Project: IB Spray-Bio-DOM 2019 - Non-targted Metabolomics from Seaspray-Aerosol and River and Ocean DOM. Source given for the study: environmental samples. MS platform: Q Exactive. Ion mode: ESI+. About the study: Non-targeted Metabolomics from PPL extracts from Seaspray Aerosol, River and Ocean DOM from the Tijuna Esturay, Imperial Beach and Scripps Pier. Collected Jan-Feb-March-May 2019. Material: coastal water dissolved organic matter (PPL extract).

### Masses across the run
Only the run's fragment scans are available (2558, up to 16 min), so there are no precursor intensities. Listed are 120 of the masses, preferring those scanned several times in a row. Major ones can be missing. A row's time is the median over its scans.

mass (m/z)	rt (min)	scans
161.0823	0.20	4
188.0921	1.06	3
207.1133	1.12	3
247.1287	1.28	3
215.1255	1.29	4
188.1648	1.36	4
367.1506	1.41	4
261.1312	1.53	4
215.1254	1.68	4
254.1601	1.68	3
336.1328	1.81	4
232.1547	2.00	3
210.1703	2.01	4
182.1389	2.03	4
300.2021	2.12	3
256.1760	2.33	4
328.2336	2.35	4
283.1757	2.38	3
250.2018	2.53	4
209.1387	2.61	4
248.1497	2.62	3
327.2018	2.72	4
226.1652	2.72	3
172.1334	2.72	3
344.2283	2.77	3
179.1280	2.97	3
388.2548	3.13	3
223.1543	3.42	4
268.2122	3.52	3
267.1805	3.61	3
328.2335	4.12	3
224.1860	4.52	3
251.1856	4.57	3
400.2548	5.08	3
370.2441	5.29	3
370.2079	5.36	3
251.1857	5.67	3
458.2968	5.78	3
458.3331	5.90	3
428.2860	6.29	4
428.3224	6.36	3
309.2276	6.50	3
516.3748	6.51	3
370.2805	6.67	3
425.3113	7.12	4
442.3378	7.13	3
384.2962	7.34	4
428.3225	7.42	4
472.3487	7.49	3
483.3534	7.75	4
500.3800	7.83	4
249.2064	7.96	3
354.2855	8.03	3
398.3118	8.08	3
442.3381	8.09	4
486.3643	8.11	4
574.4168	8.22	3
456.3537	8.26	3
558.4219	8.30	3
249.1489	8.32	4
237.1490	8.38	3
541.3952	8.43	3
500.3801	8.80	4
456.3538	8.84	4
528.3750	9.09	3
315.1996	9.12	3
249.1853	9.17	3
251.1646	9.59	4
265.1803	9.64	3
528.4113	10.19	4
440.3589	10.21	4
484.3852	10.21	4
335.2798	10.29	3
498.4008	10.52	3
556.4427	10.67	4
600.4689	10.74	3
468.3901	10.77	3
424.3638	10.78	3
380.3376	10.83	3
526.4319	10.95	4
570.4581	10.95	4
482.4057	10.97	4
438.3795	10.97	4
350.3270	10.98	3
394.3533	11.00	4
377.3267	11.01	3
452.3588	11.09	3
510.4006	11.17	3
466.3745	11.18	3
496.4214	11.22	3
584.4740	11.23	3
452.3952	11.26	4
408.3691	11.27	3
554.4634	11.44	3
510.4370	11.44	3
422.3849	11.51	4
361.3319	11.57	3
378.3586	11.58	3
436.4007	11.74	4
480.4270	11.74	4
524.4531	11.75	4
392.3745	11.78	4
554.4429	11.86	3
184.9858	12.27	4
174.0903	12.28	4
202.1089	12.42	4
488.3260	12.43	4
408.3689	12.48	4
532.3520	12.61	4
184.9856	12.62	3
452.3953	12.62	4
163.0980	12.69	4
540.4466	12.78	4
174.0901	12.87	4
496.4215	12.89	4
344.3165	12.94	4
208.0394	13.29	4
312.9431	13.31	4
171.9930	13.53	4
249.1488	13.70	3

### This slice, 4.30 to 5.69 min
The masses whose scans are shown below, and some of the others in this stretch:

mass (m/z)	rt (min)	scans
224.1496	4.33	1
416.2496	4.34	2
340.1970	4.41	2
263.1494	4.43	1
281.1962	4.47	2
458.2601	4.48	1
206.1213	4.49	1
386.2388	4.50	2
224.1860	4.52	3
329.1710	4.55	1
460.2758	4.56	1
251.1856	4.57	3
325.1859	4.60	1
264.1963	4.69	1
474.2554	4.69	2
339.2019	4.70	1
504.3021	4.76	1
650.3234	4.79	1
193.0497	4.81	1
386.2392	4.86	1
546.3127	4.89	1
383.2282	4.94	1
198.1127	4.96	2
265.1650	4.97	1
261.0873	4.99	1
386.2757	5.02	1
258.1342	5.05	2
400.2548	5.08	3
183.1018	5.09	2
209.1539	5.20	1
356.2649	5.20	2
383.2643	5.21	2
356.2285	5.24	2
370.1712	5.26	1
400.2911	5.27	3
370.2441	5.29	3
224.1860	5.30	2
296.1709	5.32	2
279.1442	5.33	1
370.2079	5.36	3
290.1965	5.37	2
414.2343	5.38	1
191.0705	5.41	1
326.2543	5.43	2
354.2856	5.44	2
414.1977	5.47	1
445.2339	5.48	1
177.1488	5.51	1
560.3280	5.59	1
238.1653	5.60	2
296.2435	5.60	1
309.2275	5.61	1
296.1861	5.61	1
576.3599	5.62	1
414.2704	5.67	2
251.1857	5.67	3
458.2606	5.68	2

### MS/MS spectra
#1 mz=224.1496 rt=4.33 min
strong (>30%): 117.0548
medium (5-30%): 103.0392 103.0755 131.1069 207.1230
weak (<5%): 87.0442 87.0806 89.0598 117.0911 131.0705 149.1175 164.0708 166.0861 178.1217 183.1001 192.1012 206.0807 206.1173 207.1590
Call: C9H22NO5+; most likely C9H18O5 as [M+NH4]+. No structure assigned.
Candidates for C9H18O5 [M+NH4]+, with the chance of each: methyl 2-[2-(2-ethoxyethoxy)ethoxy]acetate, CCOCCOCCOCC(=O)OC 0.24; CCOCCOCCOC(=O)COC (in silico) 0.06; other 0.70
Peak formulas, by exact mass: 103.0392 C4H7O3+; 103.0755 C5H11O2+; 117.0548 C5H9O3+; 117.0911 C6H13O2+; 131.1069 C7H15O2+ (loss of C2H7NO3); 207.1230 C9H19O5+ (loss of NH3)

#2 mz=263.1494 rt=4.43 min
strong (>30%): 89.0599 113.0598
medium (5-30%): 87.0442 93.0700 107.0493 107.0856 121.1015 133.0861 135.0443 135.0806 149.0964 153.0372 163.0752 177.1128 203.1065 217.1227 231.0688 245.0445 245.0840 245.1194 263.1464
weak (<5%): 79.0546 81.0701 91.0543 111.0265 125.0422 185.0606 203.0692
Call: C12H23O6+; most likely C12H22O6 as [M+H]+. No structure assigned.
Candidates for C12H22O6 [M+H]+, with the chance of each: C=C(C)C(=O)OCCOCCOCCOCCO 0.07; CC=CC(=O)OCCOCCOCCOCCO 0.04; other 0.89
Peak formulas, by exact mass: 79.0546 C6H7+; 81.0701 C6H9+; 87.0442 C4H7O2+; 89.0599 C4H9O2+; 91.0543 C7H7+; 93.0700 C7H9+; 107.0493 C7H7O+; 107.0856 C8H11+; 113.0598 C6H9O2+; 121.1015 C9H13+; 135.0443 C8H7O2+; 135.0806 C9H11O+; 149.0964 C10H13O+; 163.0752 C10H11O2+; 177.1128 C8H17O4+ (loss of C4H6O2); 263.1464 precursor

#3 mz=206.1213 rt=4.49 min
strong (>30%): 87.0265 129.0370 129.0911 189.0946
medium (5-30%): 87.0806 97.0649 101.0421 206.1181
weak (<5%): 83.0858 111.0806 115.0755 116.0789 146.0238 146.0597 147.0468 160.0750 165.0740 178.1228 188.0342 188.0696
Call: The ion is C9H20NO2S+.
Peak formulas, by exact mass: 87.0265 C4H7S+; 87.0806 C5H11O+; 97.0649 C6H9O+; 101.0421 C5H9S+; 129.0370 C6H9OS+; 129.0911 C7H13O2+ (loss of C2H7NS); 189.0946 C9H17O2S+ (loss of NH3)

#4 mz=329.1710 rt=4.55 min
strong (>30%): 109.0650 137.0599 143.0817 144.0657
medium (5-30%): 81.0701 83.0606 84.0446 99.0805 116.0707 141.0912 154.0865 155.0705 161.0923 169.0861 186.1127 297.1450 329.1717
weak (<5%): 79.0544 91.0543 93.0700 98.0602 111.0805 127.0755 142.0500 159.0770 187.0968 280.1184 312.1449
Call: C15H25N2O6+; most likely C15H24N2O6 as [M+H]+. No structure assigned. Class: Carboxylic acids and derivatives.
Candidates for C15H24N2O6 [M+H]+, with the chance of each: COC(=O)CCCCC=CC(=O)NC(CCC(N)=O)C(=O)OC (in silico) 0.13; other 0.87
Peak formulas, by exact mass: 81.0701 C6H9+; 83.0606 C4H7N2+; 84.0446 C4H6NO+; 99.0805 C6H11O+; 109.0650 C7H9O+; 116.0707 C5H10NO2+; 137.0599 C8H9O2+; 141.0912 C8H13O2+; 142.0500 C6H8NO3+; 143.0817 C6H11N2O2+; 144.0657 C6H10NO3+; 154.0865 C8H12NO2+; 155.0705 C8H11O3+; 161.0923 C6H13N2O3+; 169.0861 C9H13O3+; 186.1127 C9H16NO3+; 297.1450 C14H21N2O5+ (loss of CH4O); 329.1717 precursor

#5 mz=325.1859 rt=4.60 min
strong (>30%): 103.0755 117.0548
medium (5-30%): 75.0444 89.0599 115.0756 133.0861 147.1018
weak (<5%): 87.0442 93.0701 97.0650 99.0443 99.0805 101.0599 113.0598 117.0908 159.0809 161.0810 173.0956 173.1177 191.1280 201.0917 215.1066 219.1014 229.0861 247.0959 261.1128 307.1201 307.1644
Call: [M+H]+ of C14H28O8; a weak lead is COCCOCCOCCOCCOCCOCC(=O)OC or something close to it. Class: Carboxylic acids and derivatives.
Candidates for C14H28O8 [M+H]+, with the chance of each: COCCOCCOCCOCCOCCOCC(=O)OC 0.16; other 0.84
Peak formulas, by exact mass: 75.0444 C3H7O2+; 89.0599 C4H9O2+; 103.0755 C5H11O2+; 115.0756 C6H11O2+; 117.0548 C5H9O3+; 147.1018 C7H15O3+

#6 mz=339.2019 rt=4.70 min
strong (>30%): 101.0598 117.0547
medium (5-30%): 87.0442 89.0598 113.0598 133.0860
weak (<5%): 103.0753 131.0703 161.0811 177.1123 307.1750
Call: C15H31O8+; most likely C15H30O8 as [M+H]+. No structure assigned.
Peak formulas, by exact mass: 87.0442 C4H7O2+; 89.0598 C4H9O2+; 101.0598 C5H9O2+; 113.0598 C6H9O2+; 117.0547 C5H9O3+

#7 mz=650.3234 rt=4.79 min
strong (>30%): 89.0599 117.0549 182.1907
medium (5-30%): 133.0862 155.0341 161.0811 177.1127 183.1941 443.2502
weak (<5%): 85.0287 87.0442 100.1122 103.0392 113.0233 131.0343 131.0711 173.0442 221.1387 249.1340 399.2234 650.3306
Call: The ion is C26H52NO17+. Class: Organooxygen compounds.
Peak formulas, by exact mass: 89.0599 C4H9O2+; 117.0549 C5H9O3+; 155.0341 C7H7O4+; 161.0811 C7H13O4+; 177.1127 C8H17O4+; 182.1907 C12H24N+; 443.2502 C19H39O11+; 650.3306 precursor

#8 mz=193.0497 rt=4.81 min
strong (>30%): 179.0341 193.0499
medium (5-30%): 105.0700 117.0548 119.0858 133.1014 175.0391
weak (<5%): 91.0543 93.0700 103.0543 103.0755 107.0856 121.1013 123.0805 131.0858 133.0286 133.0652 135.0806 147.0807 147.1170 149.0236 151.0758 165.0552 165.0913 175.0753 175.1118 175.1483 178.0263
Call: C10H9O4+; most likely C10H8O4 as [M+H]+. No structure assigned.
Peak formulas, by exact mass: 91.0543 C7H7+; 105.0700 C8H9+ (loss of C2O4); 175.0391 C10H7O3+ (loss of H2O); 179.0341 C9H7O4+ (loss of CH2); 193.0499 precursor

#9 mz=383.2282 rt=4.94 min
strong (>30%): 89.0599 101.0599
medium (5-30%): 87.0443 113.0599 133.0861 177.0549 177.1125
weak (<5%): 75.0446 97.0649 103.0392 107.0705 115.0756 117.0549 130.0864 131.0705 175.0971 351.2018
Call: C17H35O9+; most likely C17H34O9 as [M+H]+. No structure assigned.
Peak formulas, by exact mass: 87.0443 C4H7O2+; 89.0599 C4H9O2+; 101.0599 C5H9O2+; 113.0599 C6H9O2+; 177.0549 C10H9O3+; 177.1125 C8H17O4+

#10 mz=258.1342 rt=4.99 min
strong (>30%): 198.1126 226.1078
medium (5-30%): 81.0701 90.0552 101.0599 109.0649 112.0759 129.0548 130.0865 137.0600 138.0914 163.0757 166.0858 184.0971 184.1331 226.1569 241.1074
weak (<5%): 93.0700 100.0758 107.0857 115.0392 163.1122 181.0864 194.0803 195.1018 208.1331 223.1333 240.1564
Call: The ion is C12H20NO5+.
Peak formulas, by exact mass: 81.0701 C6H9+; 90.0552 C3H8NO2+; 101.0599 C5H9O2+; 109.0649 C7H9O+; 112.0759 C6H10NO+; 115.0392 C5H7O3+; 129.0548 C6H9O3+; 130.0865 C6H12NO2+; 137.0600 C8H9O2+; 138.0914 C8H12NO+; 163.0757 C10H11O2+; 166.0858 C9H12NO2+ (loss of C3H8O3); 184.0971 C9H14NO3+ (loss of C3H6O2); 184.1331 C10H18NO2+ (loss of C2H2O3); 198.1126 C10H16NO3+ (loss of C2H4O2); 226.1078 C11H16NO4+ (loss of CH4O); 241.1074 C12H17O5+ (loss of NH3)

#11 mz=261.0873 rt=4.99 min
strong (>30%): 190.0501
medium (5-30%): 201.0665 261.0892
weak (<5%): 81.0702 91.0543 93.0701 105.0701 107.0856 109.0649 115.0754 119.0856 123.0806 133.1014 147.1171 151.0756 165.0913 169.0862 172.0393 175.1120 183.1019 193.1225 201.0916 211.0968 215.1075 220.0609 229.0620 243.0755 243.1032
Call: C13H13N2O4+; most likely C13H12N2O4 as [M+H]+. No structure assigned.
Peak formulas, by exact mass: 190.0501 C10H8NO3+ (loss of C3H5NO); 201.0665 C11H9N2O2+ (loss of C2H4O2); 261.0892 precursor

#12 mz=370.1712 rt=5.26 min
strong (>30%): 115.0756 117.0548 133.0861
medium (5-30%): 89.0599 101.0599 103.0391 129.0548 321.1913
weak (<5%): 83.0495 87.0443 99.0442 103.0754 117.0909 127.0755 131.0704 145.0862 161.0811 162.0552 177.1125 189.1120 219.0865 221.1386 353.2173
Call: C14H28NO10+; most likely C14H24O10 as [M+NH4]+. No structure assigned.
Peak formulas, by exact mass: 89.0599 C4H9O2+; 99.0442 C5H7O2+; 101.0599 C5H9O2+; 103.0391 C4H7O3+; 115.0756 C6H11O2+; 117.0548 C5H9O3+; 129.0548 C6H9O3+; 177.1125 C8H17O4+; 219.0865 C9H15O6+; 221.1386 C10H21O5+

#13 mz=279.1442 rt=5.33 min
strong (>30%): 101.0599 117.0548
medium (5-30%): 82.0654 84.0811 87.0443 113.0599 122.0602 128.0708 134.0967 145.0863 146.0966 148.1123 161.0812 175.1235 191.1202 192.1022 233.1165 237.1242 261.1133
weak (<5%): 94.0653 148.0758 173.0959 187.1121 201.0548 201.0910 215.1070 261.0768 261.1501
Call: C12H23O7+; most likely C12H22O7 as [M+H]+. No structure assigned.
Peak formulas, by exact mass: 87.0443 C4H7O2+; 101.0599 C5H9O2+; 113.0599 C6H9O2+; 117.0548 C5H9O3+; 145.0863 C7H13O3+; 161.0812 C7H13O4+

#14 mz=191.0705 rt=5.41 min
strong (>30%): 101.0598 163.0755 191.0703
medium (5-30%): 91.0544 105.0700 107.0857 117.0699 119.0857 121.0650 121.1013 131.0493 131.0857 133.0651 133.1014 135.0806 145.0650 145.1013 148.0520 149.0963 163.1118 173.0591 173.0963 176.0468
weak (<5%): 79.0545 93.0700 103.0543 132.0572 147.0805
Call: The ion is C11H11O3+.
Peak formulas, by exact mass: 79.0545 C6H7+; 91.0544 C7H7+; 93.0700 C7H9+ (loss of C4H2O3); 103.0543 C8H7+ (loss of C3H4O3); 105.0700 C8H9+ (loss of C3H2O3); 107.0857 C8H11+ (loss of C3O3); 117.0699 C9H9+ (loss of C2H2O3); 119.0857 C9H11+ (loss of C2O3); 121.0650 C8H9O+ (loss of C3H2O2); 131.0493 C9H7O+ (loss of C2H4O2); 133.0651 C9H9O+ (loss of C2H2O2); 135.0806 C9H11O+ (loss of C2O2); 145.0650 C10H9O+ (loss of CH2O2); 147.0805 C10H11O+ (loss of CO2); 148.0520 C9H8O2+•; 163.0755 C10H11O2+ (loss of CO); 173.0591 C11H9O2+ (loss of H2O); 176.0468 C10H8O3+•; 191.0703 precursor

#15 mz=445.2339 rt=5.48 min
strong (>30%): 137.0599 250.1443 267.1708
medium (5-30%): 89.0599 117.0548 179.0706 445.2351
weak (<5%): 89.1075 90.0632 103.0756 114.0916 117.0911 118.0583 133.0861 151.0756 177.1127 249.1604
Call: C24H33N2O6+; most likely C24H32N2O6 as [M+H]+. No structure assigned.
Candidates for C24H32N2O6 [M+H]+, with the chance of each: JBIR-94, COc1cc(CCC(=O)NCCCCNC(=O)CCc2ccc(O)c(OC)c2)ccc1O 0.50; COc1ccc(CCC(=O)NCCCCNC(=O)CCc2ccc(OC)c(O)c2)cc1O (in silico) 0.05; other 0.45
Peak formulas, by exact mass: 117.0548 C5H9O3+; 137.0599 C8H9O2+; 179.0706 C10H11O3+; 249.1604 C14H21N2O2+; 250.1443 C14H20NO3+; 267.1708 C14H23N2O3+; 445.2351 precursor

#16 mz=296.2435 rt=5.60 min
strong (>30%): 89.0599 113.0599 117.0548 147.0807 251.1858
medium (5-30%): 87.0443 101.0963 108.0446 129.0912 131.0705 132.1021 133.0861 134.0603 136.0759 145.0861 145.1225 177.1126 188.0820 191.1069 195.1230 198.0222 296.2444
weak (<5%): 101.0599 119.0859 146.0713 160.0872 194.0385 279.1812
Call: Ion formula probably C14H34NO5+.
Peak formulas, by exact mass: 87.0443 C4H7O2+; 89.0599 C4H9O2+; 101.0963 C6H13O+; 113.0599 C6H9O2+; 117.0548 C5H9O3+; 119.0859 C9H11+; 129.0912 C7H13O2+; 131.0705 C6H11O3+; 145.0861 C7H13O3+; 145.1225 C8H17O2+; 195.1230 C8H19O5+; 251.1858 C12H27O5+ (loss of C2H7N); 296.2444 precursor

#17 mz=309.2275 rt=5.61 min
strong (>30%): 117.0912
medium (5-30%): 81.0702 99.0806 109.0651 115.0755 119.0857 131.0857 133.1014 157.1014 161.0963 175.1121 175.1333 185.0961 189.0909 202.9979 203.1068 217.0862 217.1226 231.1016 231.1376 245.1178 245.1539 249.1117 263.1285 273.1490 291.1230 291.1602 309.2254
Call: Ion formula probably C15H33O6+.
Candidates for C15H32O6 [M+H]+, with the chance of each: PPG (5), CC(O)COC(C)COC(C)COC(C)COC(C)CO 0.14; CC(O)COC(C)COCC(C)OCC(C)OCC(C)O 0.04; CC(O)COCC(C)OC(C)COCC(C)OC(C)CO 0.03; other 0.79
Peak formulas, by exact mass: 81.0702 C6H9+; 99.0806 C6H11O+; 109.0651 C7H9O+; 115.0755 C6H11O2+; 117.0912 C6H13O2+; 119.0857 C9H11+; 131.0857 C10H11+; 157.1014 C12H13+; 161.0963 C11H13O+; 175.1333 C9H19O3+; 309.2254 precursor

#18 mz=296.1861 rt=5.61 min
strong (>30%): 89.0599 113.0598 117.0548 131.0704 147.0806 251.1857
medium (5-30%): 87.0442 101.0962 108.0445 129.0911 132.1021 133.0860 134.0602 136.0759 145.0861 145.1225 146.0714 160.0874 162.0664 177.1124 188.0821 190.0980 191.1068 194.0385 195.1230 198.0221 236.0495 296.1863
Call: Ion formula probably C16H26NO4+.
Peak formulas, by exact mass: 87.0442 C4H7O2+; 101.0962 C6H13O+; 108.0445 C6H6NO+; 113.0598 C6H9O2+; 117.0548 C5H9O3+; 129.0911 C7H13O2+; 131.0704 C6H11O3+; 132.1021 C6H14NO2+; 134.0602 C8H8NO+; 136.0759 C8H10NO+; 145.0861 C7H13O3+; 145.1225 C8H17O2+; 147.0806 C10H11O+; 191.1068 C12H15O2+; 296.1863 precursor

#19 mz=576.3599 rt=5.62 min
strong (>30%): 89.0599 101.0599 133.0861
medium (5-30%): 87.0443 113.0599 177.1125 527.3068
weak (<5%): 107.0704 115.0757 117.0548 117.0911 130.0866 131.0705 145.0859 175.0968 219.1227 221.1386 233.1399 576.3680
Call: C25H54NO13+; most likely C25H50O13 as [M+NH4]+. No structure assigned.
Candidates for C25H50O13 [M+NH4]+, with the chance of each: COC(=O)CCCOCCOCCOCCOCCOCCOCCOCCOCCOCCOCCO (in silico) 0.07; CCOC(=O)CCOCCOCCOCCOCCOCCOCCOCCOCCOCCOCCO 0.05; COCCOCCOCCOCCOCCOCCOCCOCCOCCOCCOCCC(=O)OC 0.03; other 0.85
Peak formulas, by exact mass: 87.0443 C4H7O2+; 89.0599 C4H9O2+; 101.0599 C5H9O2+; 113.0599 C6H9O2+; 177.1125 C8H17O4+; 527.3068 C24H47O12+

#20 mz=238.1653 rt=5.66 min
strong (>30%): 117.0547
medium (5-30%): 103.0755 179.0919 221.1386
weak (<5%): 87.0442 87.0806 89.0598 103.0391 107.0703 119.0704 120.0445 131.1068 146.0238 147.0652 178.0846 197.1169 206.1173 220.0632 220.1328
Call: The ion is C10H24NO5+.
Peak formulas, by exact mass: 103.0391 C4H7O3+; 103.0755 C5H11O2+; 117.0547 C5H9O3+; 179.0919 C7H15O5+ (loss of C3H9N); 221.1386 C10H21O5+ (loss of NH3)

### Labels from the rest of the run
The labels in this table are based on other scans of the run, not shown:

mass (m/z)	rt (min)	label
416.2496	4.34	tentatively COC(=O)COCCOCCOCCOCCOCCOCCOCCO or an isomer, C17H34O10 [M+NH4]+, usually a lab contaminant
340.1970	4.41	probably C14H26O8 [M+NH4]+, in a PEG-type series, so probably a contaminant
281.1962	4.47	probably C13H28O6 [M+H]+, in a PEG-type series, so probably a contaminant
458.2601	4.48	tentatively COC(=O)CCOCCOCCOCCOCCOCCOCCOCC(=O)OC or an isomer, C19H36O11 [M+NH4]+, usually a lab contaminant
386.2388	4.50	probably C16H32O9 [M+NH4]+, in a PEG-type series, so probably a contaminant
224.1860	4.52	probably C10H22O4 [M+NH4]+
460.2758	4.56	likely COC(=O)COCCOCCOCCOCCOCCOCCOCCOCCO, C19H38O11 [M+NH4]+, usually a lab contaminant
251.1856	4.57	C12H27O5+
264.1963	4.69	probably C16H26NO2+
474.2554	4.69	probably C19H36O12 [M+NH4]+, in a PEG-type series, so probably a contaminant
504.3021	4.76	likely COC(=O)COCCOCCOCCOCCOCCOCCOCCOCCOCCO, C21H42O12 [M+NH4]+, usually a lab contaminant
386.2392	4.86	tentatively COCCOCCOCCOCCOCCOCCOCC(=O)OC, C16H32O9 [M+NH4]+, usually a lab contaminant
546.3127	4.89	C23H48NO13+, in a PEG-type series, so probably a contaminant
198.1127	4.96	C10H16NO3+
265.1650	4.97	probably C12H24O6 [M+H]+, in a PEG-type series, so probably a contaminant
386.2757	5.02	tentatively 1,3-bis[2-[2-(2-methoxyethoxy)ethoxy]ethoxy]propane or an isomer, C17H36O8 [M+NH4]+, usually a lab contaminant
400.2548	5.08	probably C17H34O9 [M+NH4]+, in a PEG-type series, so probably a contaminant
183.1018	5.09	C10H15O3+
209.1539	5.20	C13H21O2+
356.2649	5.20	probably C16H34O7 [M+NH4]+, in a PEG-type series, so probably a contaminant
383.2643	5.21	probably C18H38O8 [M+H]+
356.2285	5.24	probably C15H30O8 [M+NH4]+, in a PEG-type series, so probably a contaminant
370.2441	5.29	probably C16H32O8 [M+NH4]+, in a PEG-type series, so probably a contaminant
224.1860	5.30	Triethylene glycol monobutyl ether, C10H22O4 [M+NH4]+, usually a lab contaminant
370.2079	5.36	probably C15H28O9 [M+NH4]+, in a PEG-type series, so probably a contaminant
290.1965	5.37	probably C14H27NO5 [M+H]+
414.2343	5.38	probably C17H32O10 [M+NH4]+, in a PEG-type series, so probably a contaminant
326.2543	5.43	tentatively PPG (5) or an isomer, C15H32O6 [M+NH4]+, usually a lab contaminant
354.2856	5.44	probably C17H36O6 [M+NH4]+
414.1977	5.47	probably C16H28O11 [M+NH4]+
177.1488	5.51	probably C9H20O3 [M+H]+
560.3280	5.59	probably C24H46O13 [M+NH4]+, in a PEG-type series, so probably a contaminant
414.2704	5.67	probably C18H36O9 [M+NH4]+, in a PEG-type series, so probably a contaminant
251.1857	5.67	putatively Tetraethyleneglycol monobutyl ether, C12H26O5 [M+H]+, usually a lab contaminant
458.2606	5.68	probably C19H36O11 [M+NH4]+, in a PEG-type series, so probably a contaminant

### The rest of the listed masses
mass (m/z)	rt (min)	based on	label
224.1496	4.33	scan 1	probably C9H18O5 [M+NH4]+, in a PEG-type series, so probably a contaminant
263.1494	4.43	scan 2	probably C12H22O6 [M+H]+
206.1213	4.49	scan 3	C9H20NO2S+
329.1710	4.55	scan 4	probably C15H24N2O6 [M+H]+
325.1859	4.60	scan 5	tentatively COCCOCCOCCOCCOCCOCC(=O)OC or an isomer, C14H28O8 [M+H]+, usually a lab contaminant
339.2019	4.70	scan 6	probably C15H30O8 [M+H]+, in a PEG-type series, so probably a contaminant
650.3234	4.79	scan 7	C26H52NO17+
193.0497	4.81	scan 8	probably C10H8O4 [M+H]+
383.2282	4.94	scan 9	probably C17H34O9 [M+H]+, in a PEG-type series, so probably a contaminant
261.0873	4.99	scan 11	probably C13H12N2O4 [M+H]+
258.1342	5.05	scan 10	C12H20NO5+
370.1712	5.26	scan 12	probably C14H24O10 [M+NH4]+
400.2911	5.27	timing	probably [M+NH4]+ of the molecule that gives 383.2643 (C18H38O8)
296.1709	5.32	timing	probably [M+NH4]+ of the molecule that gives 279.1442 (C12H22O7)
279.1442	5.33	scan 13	probably C12H22O7 [M+H]+
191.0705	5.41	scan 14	C11H11O3+
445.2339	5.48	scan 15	probably C24H32N2O6 [M+H]+
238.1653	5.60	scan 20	C10H24NO5+, in a PEG-type series, so probably a contaminant
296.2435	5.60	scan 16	tentatively C14H34NO5+
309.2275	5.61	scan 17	tentatively C15H33O6+
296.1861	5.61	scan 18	tentatively C16H26NO4+
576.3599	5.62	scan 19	probably C25H50O13 [M+NH4]+, in a PEG-type series, so probably a contaminant

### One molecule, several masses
- At 5.21 min, 2 masses probably come from one molecule, C18H38O8: 383.2643 [M+H]+ and 400.2911 [M+NH4]+.
- At 5.33 min, 2 masses probably come from one molecule, C12H22O7: 279.1442 [M+H]+ and 296.1709 [M+NH4]+.